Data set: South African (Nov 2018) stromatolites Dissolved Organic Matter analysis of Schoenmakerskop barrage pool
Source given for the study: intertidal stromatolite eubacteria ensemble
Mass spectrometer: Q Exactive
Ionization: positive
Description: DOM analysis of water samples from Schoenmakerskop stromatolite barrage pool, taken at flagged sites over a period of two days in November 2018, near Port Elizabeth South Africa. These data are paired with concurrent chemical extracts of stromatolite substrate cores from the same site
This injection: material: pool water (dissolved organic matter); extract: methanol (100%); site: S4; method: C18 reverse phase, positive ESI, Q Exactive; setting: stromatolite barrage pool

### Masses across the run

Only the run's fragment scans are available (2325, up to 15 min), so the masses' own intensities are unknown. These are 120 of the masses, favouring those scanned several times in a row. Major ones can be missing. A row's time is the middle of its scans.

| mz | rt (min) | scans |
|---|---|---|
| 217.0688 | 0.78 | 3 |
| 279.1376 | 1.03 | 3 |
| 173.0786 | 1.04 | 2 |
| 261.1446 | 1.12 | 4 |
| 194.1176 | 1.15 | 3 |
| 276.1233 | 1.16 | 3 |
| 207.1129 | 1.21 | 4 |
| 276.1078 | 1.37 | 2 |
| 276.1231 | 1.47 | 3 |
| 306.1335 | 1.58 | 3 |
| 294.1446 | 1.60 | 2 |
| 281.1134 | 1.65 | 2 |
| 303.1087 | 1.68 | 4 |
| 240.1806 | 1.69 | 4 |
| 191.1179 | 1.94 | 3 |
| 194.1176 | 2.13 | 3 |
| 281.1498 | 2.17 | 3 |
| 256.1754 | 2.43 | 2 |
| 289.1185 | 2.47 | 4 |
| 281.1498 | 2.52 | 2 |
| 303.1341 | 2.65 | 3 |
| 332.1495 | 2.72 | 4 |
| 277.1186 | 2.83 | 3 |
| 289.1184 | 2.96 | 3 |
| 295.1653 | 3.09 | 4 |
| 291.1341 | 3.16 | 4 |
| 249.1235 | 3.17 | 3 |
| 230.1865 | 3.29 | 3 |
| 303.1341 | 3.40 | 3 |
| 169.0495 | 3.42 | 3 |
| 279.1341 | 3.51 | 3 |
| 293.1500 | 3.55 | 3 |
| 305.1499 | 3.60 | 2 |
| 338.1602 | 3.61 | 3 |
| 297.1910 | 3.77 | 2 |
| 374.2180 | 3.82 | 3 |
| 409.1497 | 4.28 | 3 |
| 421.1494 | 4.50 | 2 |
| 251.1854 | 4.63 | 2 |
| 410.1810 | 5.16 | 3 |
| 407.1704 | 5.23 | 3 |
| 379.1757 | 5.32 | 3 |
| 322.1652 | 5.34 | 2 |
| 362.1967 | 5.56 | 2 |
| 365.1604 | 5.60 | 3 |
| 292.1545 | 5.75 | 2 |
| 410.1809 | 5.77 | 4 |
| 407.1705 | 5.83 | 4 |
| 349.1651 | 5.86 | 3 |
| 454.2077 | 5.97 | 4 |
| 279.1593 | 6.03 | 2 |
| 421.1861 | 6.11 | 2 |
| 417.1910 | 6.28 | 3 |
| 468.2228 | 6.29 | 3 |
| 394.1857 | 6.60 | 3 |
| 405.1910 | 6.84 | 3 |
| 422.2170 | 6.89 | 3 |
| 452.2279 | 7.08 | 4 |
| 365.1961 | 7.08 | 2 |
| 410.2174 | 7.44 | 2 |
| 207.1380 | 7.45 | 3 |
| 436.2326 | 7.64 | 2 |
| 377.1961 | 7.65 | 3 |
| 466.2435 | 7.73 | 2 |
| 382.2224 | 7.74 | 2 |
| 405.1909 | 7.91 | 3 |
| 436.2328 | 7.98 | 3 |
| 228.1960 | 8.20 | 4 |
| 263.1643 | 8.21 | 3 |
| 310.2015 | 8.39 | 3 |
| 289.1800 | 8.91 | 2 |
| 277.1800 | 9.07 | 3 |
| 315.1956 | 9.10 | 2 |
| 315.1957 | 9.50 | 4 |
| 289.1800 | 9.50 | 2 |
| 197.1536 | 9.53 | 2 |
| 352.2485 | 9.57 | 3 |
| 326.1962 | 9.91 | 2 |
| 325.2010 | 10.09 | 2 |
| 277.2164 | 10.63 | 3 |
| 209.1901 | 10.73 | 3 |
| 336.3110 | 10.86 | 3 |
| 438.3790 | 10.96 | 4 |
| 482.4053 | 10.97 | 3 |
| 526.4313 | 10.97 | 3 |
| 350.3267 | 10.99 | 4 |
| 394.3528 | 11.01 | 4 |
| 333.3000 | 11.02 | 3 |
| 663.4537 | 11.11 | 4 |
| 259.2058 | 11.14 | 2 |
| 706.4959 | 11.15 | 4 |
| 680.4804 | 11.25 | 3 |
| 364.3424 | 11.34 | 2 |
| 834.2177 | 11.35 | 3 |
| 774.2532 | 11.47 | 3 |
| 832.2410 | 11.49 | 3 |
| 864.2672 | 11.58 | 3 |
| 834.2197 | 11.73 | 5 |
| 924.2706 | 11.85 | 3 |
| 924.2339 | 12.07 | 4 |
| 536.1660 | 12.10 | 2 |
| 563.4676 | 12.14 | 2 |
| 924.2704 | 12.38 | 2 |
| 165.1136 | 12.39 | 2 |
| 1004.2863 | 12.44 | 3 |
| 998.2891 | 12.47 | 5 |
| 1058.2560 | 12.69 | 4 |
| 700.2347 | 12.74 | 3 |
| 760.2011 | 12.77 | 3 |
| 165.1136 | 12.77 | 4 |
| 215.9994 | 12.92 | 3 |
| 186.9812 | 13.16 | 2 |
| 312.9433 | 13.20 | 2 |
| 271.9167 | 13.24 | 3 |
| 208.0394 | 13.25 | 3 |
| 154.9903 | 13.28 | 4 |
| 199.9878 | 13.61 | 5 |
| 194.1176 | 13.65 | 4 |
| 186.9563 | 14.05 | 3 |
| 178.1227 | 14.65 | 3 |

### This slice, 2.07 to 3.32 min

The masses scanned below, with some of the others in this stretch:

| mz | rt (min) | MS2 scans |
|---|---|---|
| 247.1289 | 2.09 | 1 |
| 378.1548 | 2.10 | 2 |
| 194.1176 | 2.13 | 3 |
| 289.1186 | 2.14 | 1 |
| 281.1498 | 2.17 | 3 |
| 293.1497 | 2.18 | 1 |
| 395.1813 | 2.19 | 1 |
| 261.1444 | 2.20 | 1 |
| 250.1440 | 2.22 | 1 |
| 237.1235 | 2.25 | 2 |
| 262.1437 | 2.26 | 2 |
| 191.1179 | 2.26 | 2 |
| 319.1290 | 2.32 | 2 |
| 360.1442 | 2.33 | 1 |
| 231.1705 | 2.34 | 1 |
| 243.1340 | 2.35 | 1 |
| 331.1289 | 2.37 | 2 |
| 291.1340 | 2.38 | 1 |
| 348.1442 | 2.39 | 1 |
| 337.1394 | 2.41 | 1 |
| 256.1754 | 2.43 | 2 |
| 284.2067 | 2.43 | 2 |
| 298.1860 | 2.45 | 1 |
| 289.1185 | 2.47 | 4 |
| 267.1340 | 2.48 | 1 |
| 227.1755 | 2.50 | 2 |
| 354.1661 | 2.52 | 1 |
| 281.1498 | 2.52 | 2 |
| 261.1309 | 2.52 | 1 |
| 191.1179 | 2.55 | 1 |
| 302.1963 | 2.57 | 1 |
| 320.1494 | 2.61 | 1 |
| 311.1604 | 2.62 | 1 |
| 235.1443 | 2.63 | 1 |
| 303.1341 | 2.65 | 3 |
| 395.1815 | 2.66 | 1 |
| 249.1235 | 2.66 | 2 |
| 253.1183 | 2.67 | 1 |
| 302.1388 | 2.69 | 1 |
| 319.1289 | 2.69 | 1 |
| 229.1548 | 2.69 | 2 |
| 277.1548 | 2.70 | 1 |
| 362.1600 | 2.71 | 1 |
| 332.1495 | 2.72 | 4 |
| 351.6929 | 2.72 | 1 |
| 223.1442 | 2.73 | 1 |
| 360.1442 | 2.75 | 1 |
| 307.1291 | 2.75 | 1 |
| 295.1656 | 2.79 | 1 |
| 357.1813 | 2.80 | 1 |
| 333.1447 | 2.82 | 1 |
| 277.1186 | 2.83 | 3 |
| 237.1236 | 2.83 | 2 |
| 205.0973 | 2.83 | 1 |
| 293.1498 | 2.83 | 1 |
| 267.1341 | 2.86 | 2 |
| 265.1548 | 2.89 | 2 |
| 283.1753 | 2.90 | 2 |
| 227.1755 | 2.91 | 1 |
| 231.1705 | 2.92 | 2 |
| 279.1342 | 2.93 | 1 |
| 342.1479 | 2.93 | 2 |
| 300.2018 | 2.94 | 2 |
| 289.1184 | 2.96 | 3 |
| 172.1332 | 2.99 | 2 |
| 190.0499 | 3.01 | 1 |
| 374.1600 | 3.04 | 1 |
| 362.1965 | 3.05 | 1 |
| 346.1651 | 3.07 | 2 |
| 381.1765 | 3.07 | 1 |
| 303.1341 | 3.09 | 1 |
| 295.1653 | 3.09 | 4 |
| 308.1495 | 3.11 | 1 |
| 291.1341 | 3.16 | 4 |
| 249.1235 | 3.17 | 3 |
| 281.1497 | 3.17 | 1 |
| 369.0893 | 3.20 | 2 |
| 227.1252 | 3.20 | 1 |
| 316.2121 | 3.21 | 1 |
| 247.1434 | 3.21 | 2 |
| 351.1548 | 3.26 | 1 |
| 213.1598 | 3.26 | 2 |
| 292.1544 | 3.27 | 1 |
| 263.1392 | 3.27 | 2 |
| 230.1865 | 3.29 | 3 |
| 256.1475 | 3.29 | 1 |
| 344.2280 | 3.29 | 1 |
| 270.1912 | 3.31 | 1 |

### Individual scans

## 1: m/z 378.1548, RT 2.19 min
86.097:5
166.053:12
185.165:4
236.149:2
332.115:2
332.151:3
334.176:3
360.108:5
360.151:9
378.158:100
Small ions: 86.097 C5H12N+.

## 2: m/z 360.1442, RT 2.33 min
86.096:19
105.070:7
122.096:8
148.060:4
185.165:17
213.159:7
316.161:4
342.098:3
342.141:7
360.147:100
Small ions: 148.060 C5H10NO4+, 122.096 C8H12N+, 105.070 C8H9+, 86.096 C5H12N+.

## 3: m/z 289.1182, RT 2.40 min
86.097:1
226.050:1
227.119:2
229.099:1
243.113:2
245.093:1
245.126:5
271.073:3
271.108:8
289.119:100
Likely formula C15H16N2O4 ([M+H]+, ion C15H17N2O4+).
Ranked candidates for C15H16N2O4 [M+H]+:
- Apaziquone, Cn1c(C=CCO)c(CO)c2c1C(=O)C=C(N1CC1)C2=O: 27%
- CC1=NC(=Cc2[nH]c(C)c(C(=O)O)c2C)C(C)=C1C(=O)O: 4%
- something else: 69%
Assigned peaks:
- 289.119 precursor
- 271.108 C15H15N2O3+
- 245.093 C13H13N2O3+
- 243.113 C14H15N2O2+
- 227.119 C14H15N2O+
- 226.050 C13H8NO3+
- 86.097 C5H12N+

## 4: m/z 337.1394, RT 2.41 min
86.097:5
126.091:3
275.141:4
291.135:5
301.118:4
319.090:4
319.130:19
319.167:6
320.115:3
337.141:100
Ion formula probably C16H21N2O6+.
Assigned peaks:
- 337.141 precursor
- 319.130 C16H19N2O5+
- 301.118 C16H17N2O4+
- 291.135 C15H19N2O4+
- 126.091 C7H12NO+
- 86.097 C5H12N+

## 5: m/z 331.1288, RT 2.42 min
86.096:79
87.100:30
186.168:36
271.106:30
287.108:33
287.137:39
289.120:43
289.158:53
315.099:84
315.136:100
Losses from the precursor: C2H4O2 to 271.106. Small ions: 86.096 C5H12N+.

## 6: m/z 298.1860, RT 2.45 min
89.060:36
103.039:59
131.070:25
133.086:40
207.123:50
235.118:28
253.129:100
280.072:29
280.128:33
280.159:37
Likely formula C12H24O7 ([M+NH4]+, ion C12H28NO7+). A better scan would help confirm this.
Ranked candidates for C12H24O7 [M+NH4]+:
- CCOC(=O)COCCOCCOCCOCCO: 21%
- something else: 79%
Assigned peaks:
- 253.129 C10H21O7+
- 235.118 C10H19O6+
- 207.123 C9H19O5+
- 133.086 C6H13O3+
- 131.070 C6H11O3+
- 103.039 C4H7O3+
- 89.060 C4H9O2+

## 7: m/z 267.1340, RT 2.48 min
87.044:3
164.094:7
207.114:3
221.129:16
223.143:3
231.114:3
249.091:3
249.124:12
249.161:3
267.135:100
Likely formula C13H18N2O4 ([M+H]+, ion C13H19N2O4+).
Assigned peaks:
- 267.135 precursor
- 249.124 C13H17N2O3+
- 231.114 C13H15N2O2+
- 223.143 C12H19N2O2+
- 221.129 C12H17N2O2+
- 164.094 C9H12N2O+•
- 87.044 C4H7O2+

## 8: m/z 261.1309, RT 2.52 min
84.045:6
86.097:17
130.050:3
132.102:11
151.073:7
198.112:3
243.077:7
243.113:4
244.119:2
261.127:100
Small ions: 132.102 C6H14NO2+, 86.097 C5H12N+, 84.045 C4H6NO+.

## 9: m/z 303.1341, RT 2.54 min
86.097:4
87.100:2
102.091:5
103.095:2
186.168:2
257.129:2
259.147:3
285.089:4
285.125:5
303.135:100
Likely formula C16H18N2O4 ([M+H]+, ion C16H19N2O4+).

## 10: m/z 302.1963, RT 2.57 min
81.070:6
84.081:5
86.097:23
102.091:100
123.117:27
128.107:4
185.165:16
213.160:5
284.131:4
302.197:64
Ion formula probably C15H28NO5+.
Ranked candidates for C15H27NO5 [M+H]+:
- CC1(C)CC(OC(=O)CCC(=O)O)CC(C)(C)N1CCO: 18%
- CCON1C(C)(C)CC(OC(=O)CCC(=O)O)CC1(C)C: 5%
- something else: 77%
Assigned peaks:
- 302.197 precursor
- 128.107 C7H14NO+
- 123.117 C9H15+
- 102.091 C5H12NO+
- 86.097 C5H12N+
- 84.081 C5H10N+
- 81.070 C6H9+

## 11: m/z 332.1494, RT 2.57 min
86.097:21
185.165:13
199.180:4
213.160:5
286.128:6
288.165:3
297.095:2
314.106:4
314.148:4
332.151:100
Ion formula probably C18H22NO5+. A better scan would help confirm this.

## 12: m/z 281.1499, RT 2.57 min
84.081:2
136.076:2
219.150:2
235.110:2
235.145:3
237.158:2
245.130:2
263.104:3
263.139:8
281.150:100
Ion formula probably C14H21N2O4+.
Assigned peaks:
- 281.150 precursor
- 263.139 C14H19N2O3+
- 235.145 C13H19N2O2+
- 136.076 C8H10NO+
- 84.081 C5H10N+

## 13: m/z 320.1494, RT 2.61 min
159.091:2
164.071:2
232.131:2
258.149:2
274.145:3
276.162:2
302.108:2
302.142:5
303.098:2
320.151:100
Likely formula C17H21NO5 ([M+H]+, ion C17H22NO5+).

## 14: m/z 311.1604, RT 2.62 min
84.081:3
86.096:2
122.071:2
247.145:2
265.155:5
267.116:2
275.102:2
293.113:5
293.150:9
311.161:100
Ion formula probably C15H23N2O5+.
Assigned peaks:
- 311.161 precursor
- 293.150 C15H21N2O4+
- 265.155 C14H21N2O3+
- 86.096 C5H12N+
- 84.081 C5H10N+

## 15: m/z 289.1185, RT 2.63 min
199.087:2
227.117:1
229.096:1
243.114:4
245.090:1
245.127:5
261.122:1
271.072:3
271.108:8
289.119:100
Likely formula C15H16N2O4 ([M+H]+, ion C15H17N2O4+).
Ranked candidates for C15H16N2O4 [M+H]+:
- Apaziquone, Cn1c(C=CCO)c(CO)c2c1C(=O)C=C(N1CC1)C2=O: 27%
- CC1=NC(=Cc2[nH]c(C)c(C(=O)O)c2C)C(C)=C1C(=O)O: 4%
- something else: 69%
Assigned peaks:
- 289.119 precursor
- 271.108 C15H15N2O3+
- 243.114 C14H15N2O2+
- 227.117 C14H15N2O+
- 199.087 C12H11N2O+

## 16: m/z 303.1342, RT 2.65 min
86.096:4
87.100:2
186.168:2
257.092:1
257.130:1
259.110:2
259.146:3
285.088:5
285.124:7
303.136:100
Losses from the precursor: H2O to 285.124, C2H6O to 257.092. Small ions: 86.096 C5H12N+.

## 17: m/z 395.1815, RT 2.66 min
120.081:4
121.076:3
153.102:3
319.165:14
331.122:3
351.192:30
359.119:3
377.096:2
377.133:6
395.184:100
Losses from the precursor: CO2 to 351.192. Candidate ion formulas, none certain: C19H27N2O7+, score 0.55. The first would be C19H26N2O7 as [M+H]+. If C19H27N2O7+: fragments: 351.192 C18H27N2O5+, 319.165 C17H23N2O4+, 153.102 C8H13N2O+, 121.076 C7H9N2+, 120.081 C8H10N+.

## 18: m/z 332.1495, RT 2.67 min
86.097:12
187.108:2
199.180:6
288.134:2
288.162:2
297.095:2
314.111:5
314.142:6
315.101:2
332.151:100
Small ions: 86.097 C5H12N+.

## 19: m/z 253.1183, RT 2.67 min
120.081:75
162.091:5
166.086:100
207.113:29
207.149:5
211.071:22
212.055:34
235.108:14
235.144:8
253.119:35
[M+H]+ of C12H16N2O4; probably Ser-phe, NC(CO)C(=O)NC(Cc1ccccc1)C(=O)O or a near isomer. Class: Carboxylic acids and derivatives.
Assigned peaks:
- 253.119 precursor
- 235.108 C12H15N2O3+
- 211.071 C9H11N2O4+
- 207.113 C11H15N2O2+
- 166.086 C9H12NO2+
- 162.091 C10H12NO+
- 120.081 C8H10N+

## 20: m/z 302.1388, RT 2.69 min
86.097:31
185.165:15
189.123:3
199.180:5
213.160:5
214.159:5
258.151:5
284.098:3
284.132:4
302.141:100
Small ions: 86.097 C5H12N+.

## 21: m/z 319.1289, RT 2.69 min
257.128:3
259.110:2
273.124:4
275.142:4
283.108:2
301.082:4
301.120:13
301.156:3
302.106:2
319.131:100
Composition C16H19N2O5+; not identified further.

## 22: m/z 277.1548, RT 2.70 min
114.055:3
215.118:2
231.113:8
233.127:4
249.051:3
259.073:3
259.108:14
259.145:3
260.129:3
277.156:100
Ion formula probably C15H21N2O3+. This ion alone may not settle the call.

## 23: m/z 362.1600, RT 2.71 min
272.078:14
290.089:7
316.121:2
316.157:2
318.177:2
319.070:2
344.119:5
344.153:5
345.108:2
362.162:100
No confident match or formula.

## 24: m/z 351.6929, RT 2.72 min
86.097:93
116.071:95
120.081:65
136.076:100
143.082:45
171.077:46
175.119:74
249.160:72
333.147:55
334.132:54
Small ions: 143.082 C6H11N2O2+, 136.076 C8H10NO+, 120.081 C8H10N+, 116.071 C5H10NO2+, 86.097 C5H12N+.

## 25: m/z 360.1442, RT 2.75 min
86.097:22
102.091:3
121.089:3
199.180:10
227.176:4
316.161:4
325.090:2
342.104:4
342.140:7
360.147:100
Small ions: 102.091 C5H12NO+, 86.097 C5H12N+.

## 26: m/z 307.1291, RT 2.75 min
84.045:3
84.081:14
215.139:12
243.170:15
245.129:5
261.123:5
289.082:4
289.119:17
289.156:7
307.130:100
Ion formula probably C15H19N2O5+.
Assigned peaks:
- 307.130 precursor
- 289.119 C15H17N2O4+
- 261.123 C14H17N2O3+
- 245.129 C14H17N2O2+
- 84.081 C5H10N+
- 84.045 C4H6NO+

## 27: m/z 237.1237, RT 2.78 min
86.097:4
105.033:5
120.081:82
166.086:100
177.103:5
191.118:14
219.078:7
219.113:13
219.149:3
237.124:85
Tentatively Ala-phe, CC(N)C(=O)NC(Cc1ccccc1)C(=O)O or a related isomer (C12H16N2O3, [M+H]+).
Assigned peaks:
- 237.124 precursor
- 219.113 C12H15N2O2+
- 191.118 C11H15N2O+
- 177.103 C10H13N2O+
- 166.086 C9H12NO2+
- 120.081 C8H10N+
- 105.033 C7H5O+

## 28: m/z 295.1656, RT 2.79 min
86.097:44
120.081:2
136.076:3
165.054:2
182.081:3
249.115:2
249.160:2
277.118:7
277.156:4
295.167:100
Tentatively H-Leu-Tyr-OH, CC(C)CC(N)C(=O)NC(Cc1ccc(O)cc1)C(=O)O or a related isomer (C15H22N2O4, [M+H]+). Class: Carboxylic acids and derivatives.
Assigned peaks:
- 295.167 precursor
- 249.160 C14H21N2O2+
- 182.081 C9H12NO3+
- 165.054 C9H9O3+
- 136.076 C8H10NO+
- 120.081 C8H10N+
- 86.097 C5H12N+

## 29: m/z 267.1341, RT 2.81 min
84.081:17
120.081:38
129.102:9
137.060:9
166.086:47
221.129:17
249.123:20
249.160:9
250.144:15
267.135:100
Tentatively H-Thr-Phe-OH, CC(O)C(N)C(=O)NC(Cc1ccccc1)C(=O)O or a related isomer (C13H18N2O4, [M+H]+). Class: Carboxylic acids and derivatives.
Ranked candidates for C13H18N2O4 [M+H]+:
- H-Thr-Phe-OH, CC(O)C(N)C(=O)NC(Cc1ccccc1)C(=O)O: 26%
- something else: 74%
Assigned peaks:
- 267.135 precursor
- 249.123 C13H17N2O3+
- 221.129 C12H17N2O2+
- 166.086 C9H12NO2+
- 137.060 C8H9O2+
- 129.102 C6H13N2O+
- 120.081 C8H10N+
- 84.081 C5H10N+

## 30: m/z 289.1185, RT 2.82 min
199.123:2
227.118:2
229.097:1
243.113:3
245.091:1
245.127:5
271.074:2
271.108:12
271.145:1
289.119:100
Tentatively Apaziquone, Cn1c(C=CCO)c(CO)c2c1C(=O)C=C(N1CC1)C2=O or a related isomer (C15H16N2O4, [M+H]+).
Ranked candidates for C15H16N2O4 [M+H]+:
- Apaziquone, Cn1c(C=CCO)c(CO)c2c1C(=O)C=C(N1CC1)C2=O: 27%
- CC1=NC(=Cc2[nH]c(C)c(C(=O)O)c2C)C(C)=C1C(=O)O: 4%
- something else: 69%
Assigned peaks:
- 289.119 precursor
- 271.108 C15H15N2O3+
- 243.113 C14H15N2O2+
- 229.097 C13H13N2O2+
- 227.118 C14H15N2O+
- 199.123 C13H15N2+

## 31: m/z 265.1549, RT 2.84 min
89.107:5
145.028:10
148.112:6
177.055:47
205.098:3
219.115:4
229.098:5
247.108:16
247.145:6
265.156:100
Likely Feruloylputrescine, COc1cc(C=CC(=O)NCCCCN)ccc1O (C14H20N2O3, [M+H]+). Class: Cinnamic acids and derivatives.
Ranked candidates for C14H20N2O3 [M+H]+:
- Feruloylputrescine, COc1cc(C=CC(=O)NCCCCN)ccc1O: 74%
- COc1ccc(C=CC(=O)NCCCCN)cc1O: 3%
- something else: 23%
Assigned peaks:
- 265.156 precursor
- 247.145 C14H19N2O2+
- 177.055 C10H9O3+ feruloyl acylium
- 148.112 C10H14N+
- 145.028 C9H5O2+
- 89.107 C4H13N2+ (piece *NCCCCN)

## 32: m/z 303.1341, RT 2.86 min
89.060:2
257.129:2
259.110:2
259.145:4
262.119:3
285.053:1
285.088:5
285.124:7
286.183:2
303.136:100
Losses from the precursor: H2O to 285.124, CO2 to 259.145, CH2O2 to 257.129. Small ions: 89.060 C4H9O2+.

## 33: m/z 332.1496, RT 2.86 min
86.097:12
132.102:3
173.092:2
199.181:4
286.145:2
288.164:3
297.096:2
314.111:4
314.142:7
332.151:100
Losses from the precursor: CH2O2 to 286.145. Small ions: 173.092 C7H13N2O3+, 132.102 C6H14NO2+, 86.097 C5H12N+.

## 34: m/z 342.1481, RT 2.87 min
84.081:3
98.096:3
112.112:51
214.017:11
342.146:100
Candidate ion formulas, none certain: C15H24N3O4S+, score 0.58. The first would be C15H23N3O4S as [M+H]+. If C15H24N3O4S+: fragments: 214.017 C8H8NO4S+, 112.112 C7H14N+, 98.096 C6H12N+, 84.081 C5H10N+. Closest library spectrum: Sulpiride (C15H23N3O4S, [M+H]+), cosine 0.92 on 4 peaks; too weak to name it.

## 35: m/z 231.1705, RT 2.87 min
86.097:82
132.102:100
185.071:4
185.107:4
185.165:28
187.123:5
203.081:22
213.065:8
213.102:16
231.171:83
Likely formula C11H22N2O3 ([M+H]+, ion C11H23N2O3+). Class: Carboxylic acids and derivatives.
Ranked candidates for C11H22N2O3 [M+H]+:
- Valylleucine, CC(C)CC(NC(=O)C(N)C(C)C)C(=O)O: 25%
- ValylIsoleucine, CCC(C)C(NC(=O)C(N)C(C)C)C(=O)O: 11%
- Leucylvaline, CC(C)CC(N)C(=O)NC(C(=O)O)C(C)C: 4%
- something else: 60%
Assigned peaks:
- 231.171 precursor
- 185.165 C10H21N2O+
- 132.102 C6H14NO2+
- 86.097 C5H12N+

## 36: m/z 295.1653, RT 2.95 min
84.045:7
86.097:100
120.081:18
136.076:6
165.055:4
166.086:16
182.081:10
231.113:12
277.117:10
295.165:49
Tentatively H-Leu-Tyr-OH, CC(C)CC(N)C(=O)NC(Cc1ccc(O)cc1)C(=O)O or a related isomer (C15H22N2O4, [M+H]+). Class: Carboxylic acids and derivatives.
Assigned peaks:
- 295.165 precursor
- 231.113 C13H15N2O2+
- 182.081 C9H12NO3+
- 166.086 C9H12NO2+
- 165.055 C9H9O3+
- 136.076 C8H10NO+
- 120.081 C8H10N+
- 86.097 C5H12N+
- 84.045 C4H6NO+

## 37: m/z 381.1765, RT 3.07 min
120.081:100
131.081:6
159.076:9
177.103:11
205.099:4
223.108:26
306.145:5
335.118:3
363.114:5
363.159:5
Small ions: 159.076 C6H11N2O3+, 131.081 C5H11N2O2+, 120.081 C8H10N+. Candidate ion formulas, none certain: C17H25N4O6+, score 0.40.

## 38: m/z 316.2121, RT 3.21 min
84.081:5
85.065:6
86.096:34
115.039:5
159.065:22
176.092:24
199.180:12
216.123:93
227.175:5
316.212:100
[M+H]+ of C16H29NO5; best candidate, uncertain: COC(=O)CCC(=O)OCCN1C(C)(C)CC(O)CC1(C)C.
Ranked candidates for C16H29NO5 [M+H]+:
- COC(=O)CCC(=O)OCCN1C(C)(C)CC(O)CC1(C)C: 62%
- C=C(CC(=O)OC)OOCCN1C(C)(C)CC(O)CC1(C)C: 6%
- COC(=O)CCC(=O)OCCN1C(C)(C)CCC(O)C1(C)C: 3%
- something else: 29%
Assigned peaks:
- 316.212 precursor
- 216.123 C10H18NO4+
- 176.092 C7H14NO4+
- 159.065 C7H11O4+
- 115.039 C5H7O3+
- 86.096 C5H12N+
- 85.065 C5H9O+
- 84.081 C5H10N+

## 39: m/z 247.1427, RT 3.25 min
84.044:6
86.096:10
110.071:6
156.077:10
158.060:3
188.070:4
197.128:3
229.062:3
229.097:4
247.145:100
Losses from the precursor: C3H9N to 188.070. Small ions: 110.071 C5H8N3+, 86.096 C5H12N+, 84.044 C4H6NO+.

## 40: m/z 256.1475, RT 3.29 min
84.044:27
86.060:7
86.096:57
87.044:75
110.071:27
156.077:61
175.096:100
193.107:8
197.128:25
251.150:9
Small ions: 110.071 C5H8N3+, 86.096 C5H12N+, 86.060 C4H8NO+, 84.044 C4H6NO+.

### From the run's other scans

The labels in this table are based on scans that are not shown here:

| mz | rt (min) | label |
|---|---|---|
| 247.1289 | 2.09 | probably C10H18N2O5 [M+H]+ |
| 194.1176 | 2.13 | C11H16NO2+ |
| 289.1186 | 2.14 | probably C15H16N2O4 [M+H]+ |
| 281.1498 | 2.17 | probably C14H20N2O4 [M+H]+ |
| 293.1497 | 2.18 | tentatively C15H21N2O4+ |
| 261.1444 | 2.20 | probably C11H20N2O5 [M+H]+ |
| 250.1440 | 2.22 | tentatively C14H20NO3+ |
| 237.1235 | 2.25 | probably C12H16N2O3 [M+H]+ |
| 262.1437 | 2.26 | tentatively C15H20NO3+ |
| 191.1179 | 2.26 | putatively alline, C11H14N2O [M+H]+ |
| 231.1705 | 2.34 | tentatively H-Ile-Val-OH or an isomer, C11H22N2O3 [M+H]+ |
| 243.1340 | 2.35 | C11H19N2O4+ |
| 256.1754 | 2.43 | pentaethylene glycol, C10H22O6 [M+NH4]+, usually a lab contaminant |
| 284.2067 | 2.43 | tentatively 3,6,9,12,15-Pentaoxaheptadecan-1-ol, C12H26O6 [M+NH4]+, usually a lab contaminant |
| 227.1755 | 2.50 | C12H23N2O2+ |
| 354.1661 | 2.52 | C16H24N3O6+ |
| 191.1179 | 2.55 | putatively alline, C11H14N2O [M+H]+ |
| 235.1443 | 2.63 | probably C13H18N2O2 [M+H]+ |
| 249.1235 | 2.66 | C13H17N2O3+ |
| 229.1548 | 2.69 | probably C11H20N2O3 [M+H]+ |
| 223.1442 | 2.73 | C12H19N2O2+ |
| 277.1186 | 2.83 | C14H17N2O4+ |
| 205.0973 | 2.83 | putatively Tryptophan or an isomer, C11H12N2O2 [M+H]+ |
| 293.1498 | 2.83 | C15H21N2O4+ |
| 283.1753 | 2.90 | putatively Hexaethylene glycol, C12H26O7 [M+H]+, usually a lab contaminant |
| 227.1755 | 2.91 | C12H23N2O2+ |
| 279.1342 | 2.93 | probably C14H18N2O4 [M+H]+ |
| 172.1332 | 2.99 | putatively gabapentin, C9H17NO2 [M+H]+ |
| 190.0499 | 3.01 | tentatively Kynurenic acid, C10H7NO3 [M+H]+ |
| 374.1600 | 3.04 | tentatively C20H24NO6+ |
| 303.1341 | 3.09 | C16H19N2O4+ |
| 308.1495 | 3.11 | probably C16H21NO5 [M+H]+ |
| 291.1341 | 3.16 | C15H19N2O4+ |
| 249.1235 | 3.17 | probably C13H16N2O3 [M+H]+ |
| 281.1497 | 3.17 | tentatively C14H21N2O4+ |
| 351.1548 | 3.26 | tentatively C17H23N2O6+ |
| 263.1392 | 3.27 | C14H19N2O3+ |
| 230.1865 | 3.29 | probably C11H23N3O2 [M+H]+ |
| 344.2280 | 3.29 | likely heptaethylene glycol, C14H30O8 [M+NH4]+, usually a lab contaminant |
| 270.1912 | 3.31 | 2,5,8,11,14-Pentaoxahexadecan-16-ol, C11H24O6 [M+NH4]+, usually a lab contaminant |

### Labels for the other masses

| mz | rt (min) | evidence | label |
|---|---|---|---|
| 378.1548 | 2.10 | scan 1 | not assigned |
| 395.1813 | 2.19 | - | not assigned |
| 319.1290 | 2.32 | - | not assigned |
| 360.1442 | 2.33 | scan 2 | not assigned |
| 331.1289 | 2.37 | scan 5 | not assigned |
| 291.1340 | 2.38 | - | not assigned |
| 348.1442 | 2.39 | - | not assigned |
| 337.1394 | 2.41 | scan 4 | tentatively C16H21N2O6+ |
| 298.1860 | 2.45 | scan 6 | probably C12H24O7 [M+NH4]+ |
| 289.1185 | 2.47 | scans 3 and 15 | probably C15H16N2O4 [M+H]+ |
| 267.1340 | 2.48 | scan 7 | probably C13H18N2O4 [M+H]+ |
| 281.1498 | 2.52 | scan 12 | tentatively C14H21N2O4+ |
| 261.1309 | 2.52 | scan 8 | not assigned |
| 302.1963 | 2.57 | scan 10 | tentatively C15H28NO5+ |
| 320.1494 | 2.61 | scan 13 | probably C17H21NO5 [M+H]+ |
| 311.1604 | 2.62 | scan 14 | tentatively C15H23N2O5+ |
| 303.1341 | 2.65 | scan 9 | probably C16H18N2O4 [M+H]+ |
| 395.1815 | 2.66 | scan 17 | not assigned |
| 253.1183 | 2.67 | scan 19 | likely Ser-phe or an isomer, C12H16N2O4 [M+H]+ |
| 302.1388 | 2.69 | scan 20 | not assigned |
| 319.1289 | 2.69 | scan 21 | probably C16H19N2O5+ |
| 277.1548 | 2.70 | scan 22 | tentatively C15H21N2O3+ |
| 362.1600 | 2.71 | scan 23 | not assigned |
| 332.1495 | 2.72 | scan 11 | tentatively C18H22NO5+ |
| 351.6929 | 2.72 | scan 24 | not assigned |
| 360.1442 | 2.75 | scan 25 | not assigned |
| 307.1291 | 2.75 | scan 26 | tentatively C15H19N2O5+ |
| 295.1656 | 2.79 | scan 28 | tentatively H-Leu-Tyr-OH or an isomer, C15H22N2O4 [M+H]+ |
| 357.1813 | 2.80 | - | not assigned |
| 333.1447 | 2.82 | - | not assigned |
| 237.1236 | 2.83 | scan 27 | tentatively Ala-phe or an isomer, C12H16N2O3 [M+H]+ |
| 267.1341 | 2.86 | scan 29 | tentatively H-Thr-Phe-OH or an isomer, C13H18N2O4 [M+H]+ |
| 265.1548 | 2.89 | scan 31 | likely Feruloylputrescine, C14H20N2O3 [M+H]+ |
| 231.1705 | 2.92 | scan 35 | probably C11H22N2O3 [M+H]+ |
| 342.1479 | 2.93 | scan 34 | not assigned |
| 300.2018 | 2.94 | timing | probably [M+NH4]+ of the molecule that gives 283.1753 (putatively Hexaethylene glycol), usually a lab contaminant |
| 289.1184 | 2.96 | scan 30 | tentatively Apaziquone or an isomer, C15H16N2O4 [M+H]+ |
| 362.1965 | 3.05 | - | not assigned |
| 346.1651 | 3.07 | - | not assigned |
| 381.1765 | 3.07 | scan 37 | not assigned |
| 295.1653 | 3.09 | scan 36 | tentatively H-Leu-Tyr-OH or an isomer, C15H22N2O4 [M+H]+ |
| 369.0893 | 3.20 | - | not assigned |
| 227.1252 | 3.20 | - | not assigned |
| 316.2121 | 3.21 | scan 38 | tentatively COC(=O)CCC(=O)OCCN1C(C)(C)CC(O)CC1(C)C, C16H29NO5 [M+H]+, usually a lab contaminant |
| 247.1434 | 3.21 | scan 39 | not assigned |
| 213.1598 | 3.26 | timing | probably [M+H-NH3]+ of the molecule that gives 230.1865 (C11H23N3O2) |
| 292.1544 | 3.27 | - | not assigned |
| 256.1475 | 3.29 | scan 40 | not assigned |

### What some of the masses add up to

- At 2.90 min, 2 masses probably come from one molecule, putatively Hexaethylene glycol (C12H26O7), usually a lab contaminant: 283.1753 [M+H]+ and 300.2018 [M+NH4]+.
- At 3.29 min, 2 masses probably come from one molecule, C11H23N3O2: 230.1865 [M+H]+ and 213.1598 [M+H-NH3]+.